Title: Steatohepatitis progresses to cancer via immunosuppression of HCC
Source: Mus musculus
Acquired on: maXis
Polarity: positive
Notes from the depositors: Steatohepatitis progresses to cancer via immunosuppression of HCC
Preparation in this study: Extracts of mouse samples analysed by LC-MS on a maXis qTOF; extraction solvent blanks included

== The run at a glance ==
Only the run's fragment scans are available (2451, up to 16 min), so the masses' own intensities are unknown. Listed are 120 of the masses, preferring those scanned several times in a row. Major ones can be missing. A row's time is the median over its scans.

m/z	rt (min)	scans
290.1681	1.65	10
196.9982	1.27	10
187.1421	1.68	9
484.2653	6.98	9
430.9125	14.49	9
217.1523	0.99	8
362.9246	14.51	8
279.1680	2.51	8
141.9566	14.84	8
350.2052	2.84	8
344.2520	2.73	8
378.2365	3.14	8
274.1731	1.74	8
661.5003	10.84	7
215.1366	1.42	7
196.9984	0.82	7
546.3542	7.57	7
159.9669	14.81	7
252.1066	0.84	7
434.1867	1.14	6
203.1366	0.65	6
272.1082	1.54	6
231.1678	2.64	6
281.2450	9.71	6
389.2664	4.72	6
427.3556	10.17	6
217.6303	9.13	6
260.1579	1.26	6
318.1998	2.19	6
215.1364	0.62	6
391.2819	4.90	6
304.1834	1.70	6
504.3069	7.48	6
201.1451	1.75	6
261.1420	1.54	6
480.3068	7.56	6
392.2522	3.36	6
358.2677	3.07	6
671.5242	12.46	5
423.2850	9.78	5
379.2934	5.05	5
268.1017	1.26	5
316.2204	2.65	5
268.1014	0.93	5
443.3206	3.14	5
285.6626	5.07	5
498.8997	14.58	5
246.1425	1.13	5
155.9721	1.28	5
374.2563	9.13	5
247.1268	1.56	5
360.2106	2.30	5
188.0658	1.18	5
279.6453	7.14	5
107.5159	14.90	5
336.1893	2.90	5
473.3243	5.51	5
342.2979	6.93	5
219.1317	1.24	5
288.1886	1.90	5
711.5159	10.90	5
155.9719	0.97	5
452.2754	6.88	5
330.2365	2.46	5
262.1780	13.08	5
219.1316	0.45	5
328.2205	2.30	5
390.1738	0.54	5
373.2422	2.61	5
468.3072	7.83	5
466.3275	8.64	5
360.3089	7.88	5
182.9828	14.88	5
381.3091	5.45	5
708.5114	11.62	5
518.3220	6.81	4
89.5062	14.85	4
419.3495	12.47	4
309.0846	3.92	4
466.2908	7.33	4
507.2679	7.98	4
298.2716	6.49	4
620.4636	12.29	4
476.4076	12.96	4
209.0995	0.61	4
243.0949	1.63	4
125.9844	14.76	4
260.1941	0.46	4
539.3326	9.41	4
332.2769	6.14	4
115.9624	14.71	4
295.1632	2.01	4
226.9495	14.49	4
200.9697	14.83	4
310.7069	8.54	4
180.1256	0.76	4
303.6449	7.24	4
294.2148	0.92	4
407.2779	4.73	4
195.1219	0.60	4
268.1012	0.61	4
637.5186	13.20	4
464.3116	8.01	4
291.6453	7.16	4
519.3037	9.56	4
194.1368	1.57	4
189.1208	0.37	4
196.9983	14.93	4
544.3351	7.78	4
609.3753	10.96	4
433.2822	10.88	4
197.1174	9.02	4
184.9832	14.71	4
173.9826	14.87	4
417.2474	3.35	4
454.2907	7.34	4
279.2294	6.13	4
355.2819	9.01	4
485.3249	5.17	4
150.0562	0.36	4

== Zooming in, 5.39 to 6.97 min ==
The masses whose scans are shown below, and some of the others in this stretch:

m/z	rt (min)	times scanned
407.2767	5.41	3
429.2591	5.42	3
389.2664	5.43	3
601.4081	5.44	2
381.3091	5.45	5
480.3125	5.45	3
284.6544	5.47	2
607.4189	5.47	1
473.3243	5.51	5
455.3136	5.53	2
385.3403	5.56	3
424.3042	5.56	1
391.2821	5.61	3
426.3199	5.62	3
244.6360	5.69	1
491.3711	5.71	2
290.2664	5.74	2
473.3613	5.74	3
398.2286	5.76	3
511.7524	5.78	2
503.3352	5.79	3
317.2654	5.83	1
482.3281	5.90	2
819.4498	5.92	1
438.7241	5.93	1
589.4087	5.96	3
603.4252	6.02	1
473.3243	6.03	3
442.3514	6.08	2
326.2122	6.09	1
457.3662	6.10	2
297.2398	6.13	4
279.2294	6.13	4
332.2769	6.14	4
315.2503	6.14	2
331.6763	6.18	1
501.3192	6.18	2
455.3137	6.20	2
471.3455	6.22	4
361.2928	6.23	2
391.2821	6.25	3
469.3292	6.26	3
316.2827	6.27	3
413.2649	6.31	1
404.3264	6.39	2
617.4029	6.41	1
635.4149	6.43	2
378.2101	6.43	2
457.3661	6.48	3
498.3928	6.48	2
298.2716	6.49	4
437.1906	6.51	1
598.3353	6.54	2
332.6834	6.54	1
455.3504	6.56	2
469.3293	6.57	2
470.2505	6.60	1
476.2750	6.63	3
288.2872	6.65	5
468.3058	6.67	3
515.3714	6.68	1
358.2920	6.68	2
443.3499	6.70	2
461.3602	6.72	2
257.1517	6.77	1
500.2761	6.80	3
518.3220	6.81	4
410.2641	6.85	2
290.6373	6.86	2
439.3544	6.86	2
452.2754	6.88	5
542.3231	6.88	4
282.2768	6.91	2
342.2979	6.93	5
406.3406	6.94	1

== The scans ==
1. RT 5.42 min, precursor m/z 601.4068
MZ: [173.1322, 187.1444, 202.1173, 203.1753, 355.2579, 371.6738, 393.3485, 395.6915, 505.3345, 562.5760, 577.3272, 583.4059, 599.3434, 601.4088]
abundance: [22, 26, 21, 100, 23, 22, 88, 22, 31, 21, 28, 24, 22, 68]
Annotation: Ion formula probably C36H57O7+. A better scan would help confirm this. Much of the strong signal is not assigned to this ion.

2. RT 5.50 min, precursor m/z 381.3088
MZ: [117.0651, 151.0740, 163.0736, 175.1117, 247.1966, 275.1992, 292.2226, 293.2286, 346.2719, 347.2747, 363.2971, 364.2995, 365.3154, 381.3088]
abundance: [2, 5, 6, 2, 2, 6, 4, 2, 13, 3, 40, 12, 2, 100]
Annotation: Ion formula probably C22H41N2O3+.
Peaks:
  117.0651 = C4H9N2O2+
  151.0740 = C9H11O2+
  163.0736 = C10H11O2+
  175.1117 = C12H15O+
  346.2719 = C22H36NO2+ (loss of H2O + NH3)
  363.2971 = C22H39N2O2+ (loss of H2O)
  381.3088 = precursor

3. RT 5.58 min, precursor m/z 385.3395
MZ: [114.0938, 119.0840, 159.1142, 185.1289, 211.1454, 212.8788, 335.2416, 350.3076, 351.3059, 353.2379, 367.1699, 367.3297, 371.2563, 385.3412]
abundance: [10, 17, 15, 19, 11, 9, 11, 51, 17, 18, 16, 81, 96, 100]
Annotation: Ion formula probably C22H45N2O3+. A better scan would help confirm this.
Peaks:
  119.0840 = C9H11+
  159.1142 = C7H15N2O2+
  185.1289 = C9H17N2O2+
  211.1454 = C11H19N2O2+
  350.3076 = C22H40NO2+ (loss of H2O + NH3)
  367.3297 = C22H43N2O2+ (loss of H2O)
  385.3412 = precursor

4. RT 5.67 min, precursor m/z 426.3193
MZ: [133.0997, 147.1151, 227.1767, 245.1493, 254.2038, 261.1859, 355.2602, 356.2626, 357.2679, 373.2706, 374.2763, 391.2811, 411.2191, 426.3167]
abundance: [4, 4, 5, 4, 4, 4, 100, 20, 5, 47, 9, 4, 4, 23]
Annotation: C24H44NO5+; most likely C24H40O5 as [M+NH4]+. No structure assigned. Class: Steroids and steroid derivatives. A better scan would help confirm this.
Possible structures for C24H40O5 [M+NH4]+ (probability):
  cholic acid, CC(CCC(=O)O)C1CCC2C3C(O)CC4CC(O)CCC4(C)C3CC(O)C12C 8%
  1,3,12-Trihydroxycholan-24-oic acid, CC(CCC(=O)O)C1CCC2C3CCC4CC(O)CC(O)C4(C)C3CC(O)C12C 4%
  1beta,3alpha,7alpha-Trihydroxy-5beta-cholan-24-oic Acid, CC(CCC(=O)O)C1CCC2C3C(O)CC4CC(O)CC(O)C4(C)C3CCC12C 3%
  avicholic acid, CC(CCC(=O)O)C1C(O)CC2C3C(O)CC4CC(O)CCC4(C)C3CCC21C 3%
  none of these 82%
Peaks:
  147.1151 = C11H15+
  355.2602 = C24H35O2+
  373.2706 = C24H37O3+ (loss of 2 H2O + NH3)

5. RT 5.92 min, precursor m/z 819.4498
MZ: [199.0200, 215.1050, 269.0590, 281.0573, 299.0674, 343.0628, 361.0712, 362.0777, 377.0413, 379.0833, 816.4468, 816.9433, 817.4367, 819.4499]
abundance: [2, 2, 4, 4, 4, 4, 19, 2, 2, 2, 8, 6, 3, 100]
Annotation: Ion formula probably C42H68NaO14+.
Possible structures for C42H68O14 [M+Na]+ (probability):
  Soyasaponin III, CC1(C)CC(O)C2(C)CCC3(C)C(=CCC4C5(C)CCC(OC6OC(C(=O)O)C(O)C(O)C6OC6OC(CO)C(O)C(O)C6O)C(C)(CO)C5CCC43C)C2C1 38%
  CC1(C)CC2C3=CCC4C5(C)CCC(OC6OC(C(=O)O)C(O)C(O)C6OC6OC(CO)C(O)C(O)C6O)C(C)(CO)C5CCC4(C)C3(C)CCC2(C)CC1O 4%
  CC1(CO)CCC2(C(=O)OC3OC(CO)C(O)C(O)C3O)CCC3(C)C(=CCC4C5(C)CCC(OC6OC(CO)C(O)C(O)C6O)C(C)(C)C5CCC43C)C2C1 4%
  none of these 54%
Peaks:
  199.0200 = C6H8NaO6+
  819.4499 = precursor

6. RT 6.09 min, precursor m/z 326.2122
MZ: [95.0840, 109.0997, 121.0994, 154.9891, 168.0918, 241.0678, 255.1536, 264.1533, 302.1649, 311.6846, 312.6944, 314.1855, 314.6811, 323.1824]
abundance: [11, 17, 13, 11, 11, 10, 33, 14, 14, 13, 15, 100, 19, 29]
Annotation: Ion formula probably C18H32NO2S+. A better scan would help confirm this. Much of the strong signal is not assigned to this ion.

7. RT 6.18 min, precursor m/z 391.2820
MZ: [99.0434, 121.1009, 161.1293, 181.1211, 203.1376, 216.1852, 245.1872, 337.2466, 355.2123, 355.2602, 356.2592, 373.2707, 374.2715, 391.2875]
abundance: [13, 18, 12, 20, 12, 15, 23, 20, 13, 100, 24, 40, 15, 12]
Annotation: Ion formula probably C24H39O4+. Class: Steroids and steroid derivatives.
Peaks:
  99.0434 = C5H7O2+
  121.1009 = C9H13+
  181.1211 = C11H17O2+
  245.1872 = C17H25O+
  355.2602 = C24H35O2+ (loss of 2 H2O)
  373.2707 = C24H37O3+ (loss of H2O)
  391.2875 = precursor

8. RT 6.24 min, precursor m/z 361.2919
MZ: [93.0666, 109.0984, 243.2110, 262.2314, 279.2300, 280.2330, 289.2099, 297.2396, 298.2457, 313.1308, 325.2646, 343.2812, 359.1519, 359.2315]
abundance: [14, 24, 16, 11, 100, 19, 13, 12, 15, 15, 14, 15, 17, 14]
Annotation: Ion formula probably C20H41O5+. A better scan would help confirm this. Much of the strong signal is not assigned to this ion.

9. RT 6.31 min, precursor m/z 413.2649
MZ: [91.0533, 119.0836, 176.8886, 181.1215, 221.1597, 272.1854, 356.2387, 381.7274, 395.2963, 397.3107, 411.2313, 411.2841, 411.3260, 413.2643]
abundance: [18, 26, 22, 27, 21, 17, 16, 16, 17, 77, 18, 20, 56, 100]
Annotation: Ion formula probably C24H38NaO4+. A better scan would help confirm this. Much of the strong signal is not assigned to this ion.

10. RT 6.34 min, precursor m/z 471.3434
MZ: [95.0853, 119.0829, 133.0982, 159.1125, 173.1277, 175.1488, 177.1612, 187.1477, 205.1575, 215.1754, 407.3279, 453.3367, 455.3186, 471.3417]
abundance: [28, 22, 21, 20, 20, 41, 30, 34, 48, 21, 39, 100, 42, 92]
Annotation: Ion formula probably C30H47O4+. Class: Prenol lipids.
Peaks:
  95.0853 = C7H11+
  175.1488 = C13H19+
  187.1477 = C14H19+
  205.1575 = C14H21O+
  407.3279 = C29H43O+ (loss of CH2O2 + H2O)
  453.3367 = C30H45O3+ (loss of H2O)
  455.3186 = C29H43O4+ (loss of CH4)
  471.3417 = precursor

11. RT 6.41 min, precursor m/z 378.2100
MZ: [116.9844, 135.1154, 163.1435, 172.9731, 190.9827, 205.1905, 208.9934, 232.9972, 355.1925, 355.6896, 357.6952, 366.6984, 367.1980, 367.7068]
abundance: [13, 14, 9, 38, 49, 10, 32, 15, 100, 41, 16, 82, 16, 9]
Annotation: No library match. No confident formula.

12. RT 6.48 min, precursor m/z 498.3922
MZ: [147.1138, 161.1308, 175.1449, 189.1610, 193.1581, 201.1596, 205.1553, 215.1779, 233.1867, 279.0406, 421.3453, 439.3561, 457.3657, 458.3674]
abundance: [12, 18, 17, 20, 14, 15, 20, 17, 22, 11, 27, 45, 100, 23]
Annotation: Ion formula probably C32H52NO3+.
Peaks:
  161.1308 = C12H17+
  193.1581 = C13H21O+
  215.1779 = C16H23+
  421.3453 = C30H45O+ (loss of C2H7NO2)
  439.3561 = C30H47O2+ (loss of C2H5NO)
  457.3657 = C30H49O3+ (loss of C2H3N)

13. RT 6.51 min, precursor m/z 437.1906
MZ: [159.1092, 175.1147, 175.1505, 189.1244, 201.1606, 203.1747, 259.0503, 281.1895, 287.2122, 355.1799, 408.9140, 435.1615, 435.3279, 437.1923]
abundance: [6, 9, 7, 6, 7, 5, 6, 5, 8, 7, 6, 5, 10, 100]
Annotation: Ion formula probably C24H30NaO6+. A better scan would help confirm this.

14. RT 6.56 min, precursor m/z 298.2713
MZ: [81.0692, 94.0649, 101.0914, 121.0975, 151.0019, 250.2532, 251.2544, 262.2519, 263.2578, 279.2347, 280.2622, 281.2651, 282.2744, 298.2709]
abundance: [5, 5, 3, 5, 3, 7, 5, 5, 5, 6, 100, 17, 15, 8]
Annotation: C18H36NO2+; most likely C18H35NO2 as [M+H]+. No structure assigned. A better scan would help confirm this.
Peaks:
  81.0692 = C6H9+
  94.0649 = C6H8N+
  250.2532 = C17H32N+ (loss of CH4O2)
  262.2519 = C18H32N+ (loss of 2 H2O)
  280.2622 = C18H34NO+ (loss of H2O)
  298.2709 = precursor

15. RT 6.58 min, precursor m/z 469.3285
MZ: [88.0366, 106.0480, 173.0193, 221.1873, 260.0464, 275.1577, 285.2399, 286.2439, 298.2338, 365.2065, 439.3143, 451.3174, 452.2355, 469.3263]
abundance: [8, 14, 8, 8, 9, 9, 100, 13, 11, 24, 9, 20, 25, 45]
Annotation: The ion is C30H45O4+. A better scan would help confirm this.
Peaks:
  285.2399 = C17H33O3+
  451.3174 = C30H43O3+ (loss of H2O)
  469.3263 = precursor

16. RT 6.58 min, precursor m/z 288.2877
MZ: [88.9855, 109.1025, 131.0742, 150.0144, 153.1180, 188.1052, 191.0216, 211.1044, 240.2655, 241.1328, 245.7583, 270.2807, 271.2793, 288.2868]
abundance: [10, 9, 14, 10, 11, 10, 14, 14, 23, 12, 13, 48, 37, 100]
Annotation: The ion is C17H38NO2+. A better scan would help confirm this.

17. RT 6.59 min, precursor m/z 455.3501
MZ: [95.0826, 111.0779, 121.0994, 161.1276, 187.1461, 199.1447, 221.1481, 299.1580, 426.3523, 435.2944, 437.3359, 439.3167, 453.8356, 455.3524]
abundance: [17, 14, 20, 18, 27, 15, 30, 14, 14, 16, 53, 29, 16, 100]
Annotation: The ion is C30H47O3+. A better scan would help confirm this. Much of the strong signal is not assigned to this ion.

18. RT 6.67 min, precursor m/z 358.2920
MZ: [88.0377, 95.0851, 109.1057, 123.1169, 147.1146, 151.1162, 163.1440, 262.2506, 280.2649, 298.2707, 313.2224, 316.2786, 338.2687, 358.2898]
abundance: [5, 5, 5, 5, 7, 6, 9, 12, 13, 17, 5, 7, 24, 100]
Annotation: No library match. Formula candidates: C20H40NO4+, score 0.13. Precursor loses C2H2O to 316.2786, C2H4O2 to 298.2707. Low-mass fragments fit 123.1169 C9H15+, 88.0377 C3H6NO2+.

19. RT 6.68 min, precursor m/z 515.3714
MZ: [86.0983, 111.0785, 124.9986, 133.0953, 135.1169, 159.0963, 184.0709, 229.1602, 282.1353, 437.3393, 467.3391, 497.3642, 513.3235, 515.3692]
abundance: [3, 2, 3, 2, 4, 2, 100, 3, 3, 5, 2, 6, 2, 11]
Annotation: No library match. No confident formula.

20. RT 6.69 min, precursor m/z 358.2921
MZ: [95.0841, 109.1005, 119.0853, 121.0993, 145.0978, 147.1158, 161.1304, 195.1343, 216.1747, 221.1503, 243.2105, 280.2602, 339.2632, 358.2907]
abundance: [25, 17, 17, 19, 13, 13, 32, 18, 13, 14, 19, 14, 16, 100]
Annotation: Ion formula probably C20H40NO4+. This spectrum alone may not be enough to confirm it.

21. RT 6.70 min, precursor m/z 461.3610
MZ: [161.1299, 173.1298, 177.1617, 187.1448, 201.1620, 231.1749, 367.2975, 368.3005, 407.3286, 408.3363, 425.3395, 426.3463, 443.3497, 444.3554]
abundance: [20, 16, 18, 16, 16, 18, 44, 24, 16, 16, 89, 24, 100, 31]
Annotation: C29H49O4+; most likely C29H48O4 as [M+H]+. No structure assigned.
Peaks:
  177.1617 = C13H21+
  201.1620 = C15H21+
  231.1749 = C16H23O+
  367.2975 = C26H39O+
  407.3286 = C29H43O+ (loss of 3 H2O)
  425.3395 = C29H45O2+ (loss of 2 H2O)
  443.3497 = C29H47O3+ (loss of H2O)

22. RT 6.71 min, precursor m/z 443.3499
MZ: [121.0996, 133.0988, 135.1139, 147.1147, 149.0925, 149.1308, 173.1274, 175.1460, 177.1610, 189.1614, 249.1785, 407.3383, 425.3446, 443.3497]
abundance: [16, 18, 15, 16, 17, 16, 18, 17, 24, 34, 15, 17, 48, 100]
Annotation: Comes out with scan 21, and the two masses fit one molecule, C29H48O4, as [M+H]+ there and [M+H-H2O]+ here. The ion is then C29H47O3+.

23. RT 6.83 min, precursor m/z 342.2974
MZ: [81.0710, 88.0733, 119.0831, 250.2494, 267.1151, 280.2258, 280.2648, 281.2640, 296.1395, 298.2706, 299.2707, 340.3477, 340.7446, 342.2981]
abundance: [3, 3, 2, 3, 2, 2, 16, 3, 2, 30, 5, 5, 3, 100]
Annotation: The ion is C20H40NO3+. A better scan would help confirm this.
Possible structures for C20H39NO3 [M+H]+ (probability):
  CCCCCCC=CCCCC(CCC(C(=O)O)C(C)O)CNC 13%
  4-(2-aminoethyl)-2-(1-hydroxyethyl)hexadec-9-enoic acid, CCCCCCC=CCCCCC(CCN)CC(C(=O)O)C(C)O 3%
  none of these 84%
Peaks:
  81.0710 = C6H9+
  280.2258 = C17H30NO2+
  280.2648 = C18H34NO+ (loss of C2H6O2)
  298.2706 = C18H36NO2+ (loss of C2H4O)
  342.2981 = precursor

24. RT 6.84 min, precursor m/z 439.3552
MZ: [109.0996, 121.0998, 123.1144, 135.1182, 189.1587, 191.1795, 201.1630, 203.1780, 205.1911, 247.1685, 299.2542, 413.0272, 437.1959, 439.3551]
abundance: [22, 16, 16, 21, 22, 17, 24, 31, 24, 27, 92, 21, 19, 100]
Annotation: The ion is C30H47O2+. Much of the strong signal is not assigned to this ion.

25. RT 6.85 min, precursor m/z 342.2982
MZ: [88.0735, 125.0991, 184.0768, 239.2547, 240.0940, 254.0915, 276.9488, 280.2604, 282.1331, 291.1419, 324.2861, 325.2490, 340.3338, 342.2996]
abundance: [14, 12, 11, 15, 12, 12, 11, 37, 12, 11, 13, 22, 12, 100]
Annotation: Ion formula probably C20H40NO3+. A better scan would help confirm this.

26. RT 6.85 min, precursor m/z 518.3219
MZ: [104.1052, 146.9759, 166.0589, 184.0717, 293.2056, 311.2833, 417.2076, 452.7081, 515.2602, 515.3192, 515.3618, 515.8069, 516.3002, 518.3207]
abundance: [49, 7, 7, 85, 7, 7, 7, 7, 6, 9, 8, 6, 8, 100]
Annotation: A weak lead: LPC 18:3, C26H48NO7P, [M+H]+.
Peaks:
  104.1052 = C5H14NO+
  184.0717 = C5H15NO4P+
  417.2076 = C20H34O7P+
  518.3207 = precursor

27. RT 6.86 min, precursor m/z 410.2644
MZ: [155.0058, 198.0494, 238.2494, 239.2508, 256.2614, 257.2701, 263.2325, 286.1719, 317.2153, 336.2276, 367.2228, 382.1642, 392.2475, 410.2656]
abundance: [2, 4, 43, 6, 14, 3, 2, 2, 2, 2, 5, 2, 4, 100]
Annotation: Ion formula probably C19H41NO6P+. A better scan would help confirm this.

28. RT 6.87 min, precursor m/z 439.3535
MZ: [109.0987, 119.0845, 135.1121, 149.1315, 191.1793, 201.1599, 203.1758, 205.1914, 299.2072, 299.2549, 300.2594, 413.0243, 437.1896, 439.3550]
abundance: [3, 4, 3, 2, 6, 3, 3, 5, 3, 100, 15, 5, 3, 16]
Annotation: The ion is C30H47O2+. A better scan would help confirm this. Much of the strong signal is not assigned to this ion.

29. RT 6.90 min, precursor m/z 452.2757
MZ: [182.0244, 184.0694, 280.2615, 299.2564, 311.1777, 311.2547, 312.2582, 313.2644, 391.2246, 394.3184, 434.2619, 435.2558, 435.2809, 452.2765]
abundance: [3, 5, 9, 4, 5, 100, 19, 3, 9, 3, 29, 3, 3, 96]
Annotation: The ion is C21H43NO7P+. Class: Glycerophospholipids.
Peaks:
  280.2615 = C18H34NO+
  299.2564 = C18H35O3+
  311.2547 = C19H35O3+
  391.2246 = C19H36O6P+ (loss of C2H7NO)
  434.2619 = C21H41NO6P+ (loss of H2O)
  452.2765 = precursor

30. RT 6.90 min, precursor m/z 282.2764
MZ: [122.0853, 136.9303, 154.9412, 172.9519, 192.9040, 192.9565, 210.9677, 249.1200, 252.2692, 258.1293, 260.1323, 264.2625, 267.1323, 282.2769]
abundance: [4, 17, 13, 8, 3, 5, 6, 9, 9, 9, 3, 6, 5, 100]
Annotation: The ion is C18H36NO+. A better scan would help confirm this.

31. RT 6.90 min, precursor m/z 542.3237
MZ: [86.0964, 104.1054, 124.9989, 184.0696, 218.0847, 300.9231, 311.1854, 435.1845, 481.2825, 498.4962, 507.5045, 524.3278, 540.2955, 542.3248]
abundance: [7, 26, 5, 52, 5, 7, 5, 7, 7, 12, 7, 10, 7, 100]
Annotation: The ion is C28H49NO7P+.

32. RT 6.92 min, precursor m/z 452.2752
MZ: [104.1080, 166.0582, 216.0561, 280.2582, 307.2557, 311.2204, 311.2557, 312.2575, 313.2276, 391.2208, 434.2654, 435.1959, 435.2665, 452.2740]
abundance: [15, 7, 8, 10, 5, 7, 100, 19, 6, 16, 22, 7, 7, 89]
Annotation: Fragments are those of a lysophosphatidylethanolamine. Mass fits LPE 16:1, C21H42NO7P, as [M+H]+.
Peaks:
  311.2204 = C18H31O4+
  311.2557 = C19H35O3+
  391.2208 = C19H36O6P+ (loss of C2H7NO)
  434.2654 = C21H41NO6P+ (loss of H2O)
  452.2740 = precursor

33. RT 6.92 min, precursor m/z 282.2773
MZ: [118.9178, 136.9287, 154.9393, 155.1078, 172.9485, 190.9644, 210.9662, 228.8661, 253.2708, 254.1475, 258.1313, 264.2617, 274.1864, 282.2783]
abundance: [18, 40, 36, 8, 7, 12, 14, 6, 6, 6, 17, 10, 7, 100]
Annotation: The ion is C18H36NO+. A better scan would help confirm this. Much of the strong signal is not assigned to this ion.

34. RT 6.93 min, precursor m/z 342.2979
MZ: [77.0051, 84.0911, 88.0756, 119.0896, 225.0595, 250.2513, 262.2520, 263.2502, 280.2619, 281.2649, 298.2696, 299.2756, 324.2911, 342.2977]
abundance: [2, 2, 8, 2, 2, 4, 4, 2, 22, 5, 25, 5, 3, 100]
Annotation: The ion is C20H40NO3+. A better scan would help confirm this.
Possible structures (probability):
  CCCCCCC=CCCCC(CCC(C(=O)O)C(C)O)CNC as [M+H]+ 12%
  4-(2-aminoethyl)-2-(1-hydroxyethyl)hexadec-9-enoic acid, CCCCCCC=CCCCCC(CCN)CC(C(=O)O)C(C)O as [M+H]+ 6%
  C=CC(C)(O)CCC1C(C)(O)CCC2C(C)(CO)CCCC12C as [M+NH4]+ 5%
  none of these 77%
Peaks:
  88.0756 = C4H10NO+
  250.2513 = C17H32N+ (loss of C3H8O3)
  262.2520 = C18H32N+
  280.2619 = C18H34NO+ (loss of C2H6O2)
  324.2911 = C20H38NO2+ (loss of H2O)
  342.2977 = precursor

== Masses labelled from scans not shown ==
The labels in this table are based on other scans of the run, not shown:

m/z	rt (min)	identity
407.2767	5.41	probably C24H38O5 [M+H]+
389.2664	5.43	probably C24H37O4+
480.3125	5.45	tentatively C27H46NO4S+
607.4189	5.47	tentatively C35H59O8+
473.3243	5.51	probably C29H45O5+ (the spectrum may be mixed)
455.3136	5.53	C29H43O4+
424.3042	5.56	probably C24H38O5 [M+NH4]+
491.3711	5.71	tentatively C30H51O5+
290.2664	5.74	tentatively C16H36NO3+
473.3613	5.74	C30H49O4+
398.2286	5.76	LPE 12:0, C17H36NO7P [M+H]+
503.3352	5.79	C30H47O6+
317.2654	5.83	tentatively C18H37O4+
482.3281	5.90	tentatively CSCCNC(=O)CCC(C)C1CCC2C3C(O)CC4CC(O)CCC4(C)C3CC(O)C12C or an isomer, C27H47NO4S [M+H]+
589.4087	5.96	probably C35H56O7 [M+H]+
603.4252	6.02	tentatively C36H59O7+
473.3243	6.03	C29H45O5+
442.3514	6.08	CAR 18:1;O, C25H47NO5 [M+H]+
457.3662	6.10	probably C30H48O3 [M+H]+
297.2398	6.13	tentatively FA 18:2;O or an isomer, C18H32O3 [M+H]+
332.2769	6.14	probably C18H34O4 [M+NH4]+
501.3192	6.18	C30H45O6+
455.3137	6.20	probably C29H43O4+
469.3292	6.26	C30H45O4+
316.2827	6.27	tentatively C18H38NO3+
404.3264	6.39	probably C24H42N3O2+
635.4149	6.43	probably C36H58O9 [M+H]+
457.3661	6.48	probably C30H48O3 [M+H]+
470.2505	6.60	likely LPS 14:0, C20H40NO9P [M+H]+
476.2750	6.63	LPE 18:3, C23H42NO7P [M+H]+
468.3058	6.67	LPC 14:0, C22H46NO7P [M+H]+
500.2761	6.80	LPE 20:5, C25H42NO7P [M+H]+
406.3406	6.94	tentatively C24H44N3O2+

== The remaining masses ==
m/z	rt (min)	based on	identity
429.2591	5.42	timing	probably [M+Na]+ of the molecule that gives 407.2767 (C24H38O5)
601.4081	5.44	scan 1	tentatively C36H57O7+ (the spectrum may be mixed)
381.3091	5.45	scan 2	tentatively C22H41N2O3+
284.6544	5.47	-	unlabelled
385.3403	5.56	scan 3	tentatively C22H45N2O3+
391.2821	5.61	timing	probably [M+H-H2O]+ of the molecule that gives 426.3199 (C24H40O5)
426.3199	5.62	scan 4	probably C24H40O5 [M+NH4]+
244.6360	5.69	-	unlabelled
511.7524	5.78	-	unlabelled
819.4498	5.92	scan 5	tentatively C42H68NaO14+
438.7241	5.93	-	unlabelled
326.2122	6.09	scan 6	tentatively C18H32NO2S+ (the spectrum may be mixed)
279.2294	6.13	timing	probably [M+H-H2O]+ of the molecule that gives 297.2398 (tentatively FA 18:2;O or an isomer)
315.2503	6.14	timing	probably [M+H]+ of the molecule that gives 332.2769 (C18H34O4)
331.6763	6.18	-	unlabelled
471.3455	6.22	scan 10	tentatively C30H47O4+
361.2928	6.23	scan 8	tentatively C20H41O5+ (the spectrum may be mixed)
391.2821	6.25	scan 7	tentatively C24H39O4+
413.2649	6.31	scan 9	tentatively C24H38NaO4+ (the spectrum may be mixed)
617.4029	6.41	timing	probably [M+H-H2O]+ of the molecule that gives 635.4149 (C36H58O9)
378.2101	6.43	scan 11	unlabelled
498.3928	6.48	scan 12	tentatively C32H52NO3+
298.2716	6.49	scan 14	probably C18H35NO2 [M+H]+
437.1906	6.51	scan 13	tentatively C24H30NaO6+
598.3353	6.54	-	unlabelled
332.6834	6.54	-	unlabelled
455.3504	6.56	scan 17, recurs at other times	probably C30H47O3+ (the spectrum may be mixed) (perhaps background, or a peak's tail)
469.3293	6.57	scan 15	probably C30H45O4+
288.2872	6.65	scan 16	probably C17H38NO2+
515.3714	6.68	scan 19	unlabelled
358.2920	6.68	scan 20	tentatively C20H40NO4+
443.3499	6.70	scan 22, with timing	probably [M+H-H2O]+ of the molecule that gives 461.3602 (C29H48O4)
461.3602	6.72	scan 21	probably C29H48O4 [M+H]+
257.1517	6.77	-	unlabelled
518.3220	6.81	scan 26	tentatively LPC 18:3, C26H48NO7P [M+H]+
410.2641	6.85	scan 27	tentatively C19H41NO6P+
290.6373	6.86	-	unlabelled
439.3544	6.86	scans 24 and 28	probably C30H47O2+ (the spectrum may be mixed)
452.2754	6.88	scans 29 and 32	LPE 16:1, C21H42NO7P [M+H]+
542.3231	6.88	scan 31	probably C28H49NO7P+
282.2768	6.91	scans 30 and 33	probably C18H36NO+
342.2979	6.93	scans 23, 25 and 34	probably C20H40NO3+

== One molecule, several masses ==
- At 5.41 min, 2 masses probably come from one molecule, C24H38O5: 407.2767 [M+H]+ and 429.2591 [M+Na]+.
- At 5.62 min, 2 masses probably come from one molecule, C24H40O5: 426.3199 [M+NH4]+ and 391.2821 [M+H-H2O]+.
- At 6.13 min, 2 masses probably come from one molecule, tentatively FA 18:2;O or an isomer (C18H32O3): 297.2398 [M+H]+ and 279.2294 [M+H-H2O]+.
- At 6.14 min, 2 masses probably come from one molecule, C18H34O4: 332.2769 [M+NH4]+ and 315.2503 [M+H]+.
- At 6.43 min, 2 masses probably come from one molecule, C36H58O9: 635.4149 [M+H]+ and 617.4029 [M+H-H2O]+.
- At 6.72 min, 2 masses probably come from one molecule, C29H48O4: 461.3602 [M+H]+ and 443.3499 [M+H-H2O]+.